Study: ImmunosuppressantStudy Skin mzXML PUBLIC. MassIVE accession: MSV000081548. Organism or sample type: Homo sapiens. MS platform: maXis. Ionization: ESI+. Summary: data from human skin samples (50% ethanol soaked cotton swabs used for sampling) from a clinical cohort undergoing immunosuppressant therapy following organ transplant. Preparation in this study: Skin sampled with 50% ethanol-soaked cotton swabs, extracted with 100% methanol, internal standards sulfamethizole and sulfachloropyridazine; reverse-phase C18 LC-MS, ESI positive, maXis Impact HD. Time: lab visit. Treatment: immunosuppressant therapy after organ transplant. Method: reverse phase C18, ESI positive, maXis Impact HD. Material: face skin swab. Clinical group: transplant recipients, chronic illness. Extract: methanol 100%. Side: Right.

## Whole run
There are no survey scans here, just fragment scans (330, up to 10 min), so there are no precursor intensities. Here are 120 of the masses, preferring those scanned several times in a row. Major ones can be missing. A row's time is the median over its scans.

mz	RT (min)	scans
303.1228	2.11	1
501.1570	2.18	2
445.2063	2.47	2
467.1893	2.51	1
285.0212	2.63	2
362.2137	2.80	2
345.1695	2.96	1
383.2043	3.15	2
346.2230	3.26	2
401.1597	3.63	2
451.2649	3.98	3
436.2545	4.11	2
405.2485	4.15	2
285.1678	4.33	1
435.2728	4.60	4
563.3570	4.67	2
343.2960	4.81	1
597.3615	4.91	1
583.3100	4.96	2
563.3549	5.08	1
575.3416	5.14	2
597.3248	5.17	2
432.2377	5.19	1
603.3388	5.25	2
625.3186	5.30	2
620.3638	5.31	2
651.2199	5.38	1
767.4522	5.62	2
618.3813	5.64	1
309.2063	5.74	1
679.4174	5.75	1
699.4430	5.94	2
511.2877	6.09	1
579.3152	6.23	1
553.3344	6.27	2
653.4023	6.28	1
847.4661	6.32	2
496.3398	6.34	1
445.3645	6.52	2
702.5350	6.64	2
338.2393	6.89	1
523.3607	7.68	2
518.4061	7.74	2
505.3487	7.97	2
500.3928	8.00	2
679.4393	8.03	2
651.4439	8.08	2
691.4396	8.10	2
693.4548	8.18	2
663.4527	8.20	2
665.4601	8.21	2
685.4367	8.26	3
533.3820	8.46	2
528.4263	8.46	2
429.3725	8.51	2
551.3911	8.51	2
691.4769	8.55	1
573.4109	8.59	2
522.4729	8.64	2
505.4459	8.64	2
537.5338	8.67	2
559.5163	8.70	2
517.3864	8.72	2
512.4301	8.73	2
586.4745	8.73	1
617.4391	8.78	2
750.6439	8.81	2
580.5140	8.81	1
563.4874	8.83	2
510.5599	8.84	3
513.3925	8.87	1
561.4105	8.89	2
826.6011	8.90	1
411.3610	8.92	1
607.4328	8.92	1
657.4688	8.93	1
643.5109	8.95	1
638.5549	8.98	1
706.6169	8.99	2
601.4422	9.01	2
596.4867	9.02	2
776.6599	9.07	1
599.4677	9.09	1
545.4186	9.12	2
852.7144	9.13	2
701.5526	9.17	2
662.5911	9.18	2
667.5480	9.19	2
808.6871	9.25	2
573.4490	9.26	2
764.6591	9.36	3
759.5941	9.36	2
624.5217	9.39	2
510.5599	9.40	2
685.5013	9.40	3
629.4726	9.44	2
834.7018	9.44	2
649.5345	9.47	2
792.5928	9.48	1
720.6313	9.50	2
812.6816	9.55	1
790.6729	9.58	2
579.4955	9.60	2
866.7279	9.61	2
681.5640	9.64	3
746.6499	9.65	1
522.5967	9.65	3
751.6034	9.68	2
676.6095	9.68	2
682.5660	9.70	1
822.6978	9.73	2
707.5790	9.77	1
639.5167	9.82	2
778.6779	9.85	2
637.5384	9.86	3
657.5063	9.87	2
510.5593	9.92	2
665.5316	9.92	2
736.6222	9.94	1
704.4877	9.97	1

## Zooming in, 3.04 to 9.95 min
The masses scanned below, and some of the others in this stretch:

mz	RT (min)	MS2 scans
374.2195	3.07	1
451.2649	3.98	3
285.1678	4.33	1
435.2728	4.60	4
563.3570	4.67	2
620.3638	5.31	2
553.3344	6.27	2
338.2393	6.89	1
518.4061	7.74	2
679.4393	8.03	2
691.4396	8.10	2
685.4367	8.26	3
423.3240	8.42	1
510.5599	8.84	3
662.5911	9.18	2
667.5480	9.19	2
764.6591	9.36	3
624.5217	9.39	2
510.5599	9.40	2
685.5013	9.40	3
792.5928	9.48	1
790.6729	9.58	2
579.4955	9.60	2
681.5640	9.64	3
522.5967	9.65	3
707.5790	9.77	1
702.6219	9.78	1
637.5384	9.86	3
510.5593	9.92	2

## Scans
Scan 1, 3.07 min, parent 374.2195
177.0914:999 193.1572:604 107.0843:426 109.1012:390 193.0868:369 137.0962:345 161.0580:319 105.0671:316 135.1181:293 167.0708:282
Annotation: By mass alone: 109.1012 C8H13+. No formula scored well. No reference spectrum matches.

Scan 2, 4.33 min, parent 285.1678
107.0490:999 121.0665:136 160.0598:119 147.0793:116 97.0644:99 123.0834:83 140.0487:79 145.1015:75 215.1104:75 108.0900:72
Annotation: By mass alone: 145.1015 C11H13+. No formula scored well. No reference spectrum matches.

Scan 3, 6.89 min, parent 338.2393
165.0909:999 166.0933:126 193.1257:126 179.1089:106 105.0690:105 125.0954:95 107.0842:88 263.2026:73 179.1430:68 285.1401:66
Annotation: No formula scored well. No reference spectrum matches.

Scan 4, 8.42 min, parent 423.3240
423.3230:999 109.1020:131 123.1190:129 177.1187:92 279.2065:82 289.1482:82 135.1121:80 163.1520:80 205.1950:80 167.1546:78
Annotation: Best ion formula, uncertain: C27H44NaO2+.

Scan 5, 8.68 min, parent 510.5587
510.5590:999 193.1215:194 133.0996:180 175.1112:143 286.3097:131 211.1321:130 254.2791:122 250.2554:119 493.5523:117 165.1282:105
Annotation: Best ion formula, uncertain: C34H72NO+. A better scan would help confirm this.

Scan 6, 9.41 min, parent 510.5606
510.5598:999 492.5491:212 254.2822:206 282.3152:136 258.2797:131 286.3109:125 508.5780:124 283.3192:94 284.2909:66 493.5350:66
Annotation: The ion is C34H72NO+.

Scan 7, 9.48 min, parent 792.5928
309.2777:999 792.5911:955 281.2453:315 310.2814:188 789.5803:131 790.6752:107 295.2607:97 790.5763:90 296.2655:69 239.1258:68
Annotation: Likely the lipid HexCer 38:2;O3 (C44H83NO9, [M+Na]+). This ion alone may not settle the call. (p = 0.70).
Peak assignments: 792.5911 = precursor | 295.2607 = C17H36NaO2+ | 281.2453 = C16H34NaO2+ | 239.1258 = C11H20NaO4+

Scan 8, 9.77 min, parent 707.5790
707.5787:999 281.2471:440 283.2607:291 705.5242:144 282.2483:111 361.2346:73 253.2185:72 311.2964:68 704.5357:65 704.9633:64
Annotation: No formula scored well. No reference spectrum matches.

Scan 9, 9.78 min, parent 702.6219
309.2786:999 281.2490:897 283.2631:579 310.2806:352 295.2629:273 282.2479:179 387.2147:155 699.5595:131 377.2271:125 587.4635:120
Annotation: Tentative formulas, best first: C45H84NO2S+, score 0.56. Top candidate: [M+NH4]+ of C45H80O2S. Under C45H84NO2S+: fragment formulas: 309.2786 C20H37O2+, 295.2629 C19H35O2+, 283.2631 C18H35O2+, 281.2490 C18H33O2+. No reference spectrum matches.

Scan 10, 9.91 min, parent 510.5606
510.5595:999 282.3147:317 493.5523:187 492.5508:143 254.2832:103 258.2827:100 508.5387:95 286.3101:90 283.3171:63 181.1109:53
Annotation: Best ion formula, uncertain: C34H72NO+.

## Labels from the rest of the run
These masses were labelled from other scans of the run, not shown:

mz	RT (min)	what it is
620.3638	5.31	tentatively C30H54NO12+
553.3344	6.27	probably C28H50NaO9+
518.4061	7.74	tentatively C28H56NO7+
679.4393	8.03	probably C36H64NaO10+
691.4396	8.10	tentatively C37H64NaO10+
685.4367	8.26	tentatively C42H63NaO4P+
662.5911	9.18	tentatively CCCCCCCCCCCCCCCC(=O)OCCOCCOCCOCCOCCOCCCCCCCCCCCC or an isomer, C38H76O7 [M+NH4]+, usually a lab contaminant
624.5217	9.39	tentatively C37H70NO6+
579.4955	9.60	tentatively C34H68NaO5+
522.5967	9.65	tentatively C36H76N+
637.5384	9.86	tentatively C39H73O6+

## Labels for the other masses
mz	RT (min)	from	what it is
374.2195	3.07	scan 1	not assigned
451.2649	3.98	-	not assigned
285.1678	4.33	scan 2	not assigned
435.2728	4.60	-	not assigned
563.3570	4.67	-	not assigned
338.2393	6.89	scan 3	not assigned
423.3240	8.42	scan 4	tentatively C27H44NaO2+
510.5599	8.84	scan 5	tentatively C34H72NO+
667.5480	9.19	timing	probably [M+Na]+ of the molecule that gives 662.5911 (C38H76O7), usually a lab contaminant
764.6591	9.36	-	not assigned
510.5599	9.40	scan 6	probably C34H72NO+
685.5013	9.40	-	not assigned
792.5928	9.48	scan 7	likely HexCer 38:2;O3, C44H83NO9 [M+Na]+
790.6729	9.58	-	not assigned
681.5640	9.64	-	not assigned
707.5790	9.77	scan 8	not assigned
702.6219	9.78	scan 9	not assigned
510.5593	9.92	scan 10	tentatively C34H72NO+

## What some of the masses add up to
- At 9.18 min, 2 masses probably come from one molecule, tentatively CCCCCCCCCCCCCCCC(=O)OCCOCCOCCOCCOCCOCCCCCCCCCCCC or an isomer (C38H76O7), usually a lab contaminant: 662.5911 [M+NH4]+ and 667.5480 [M+Na]+.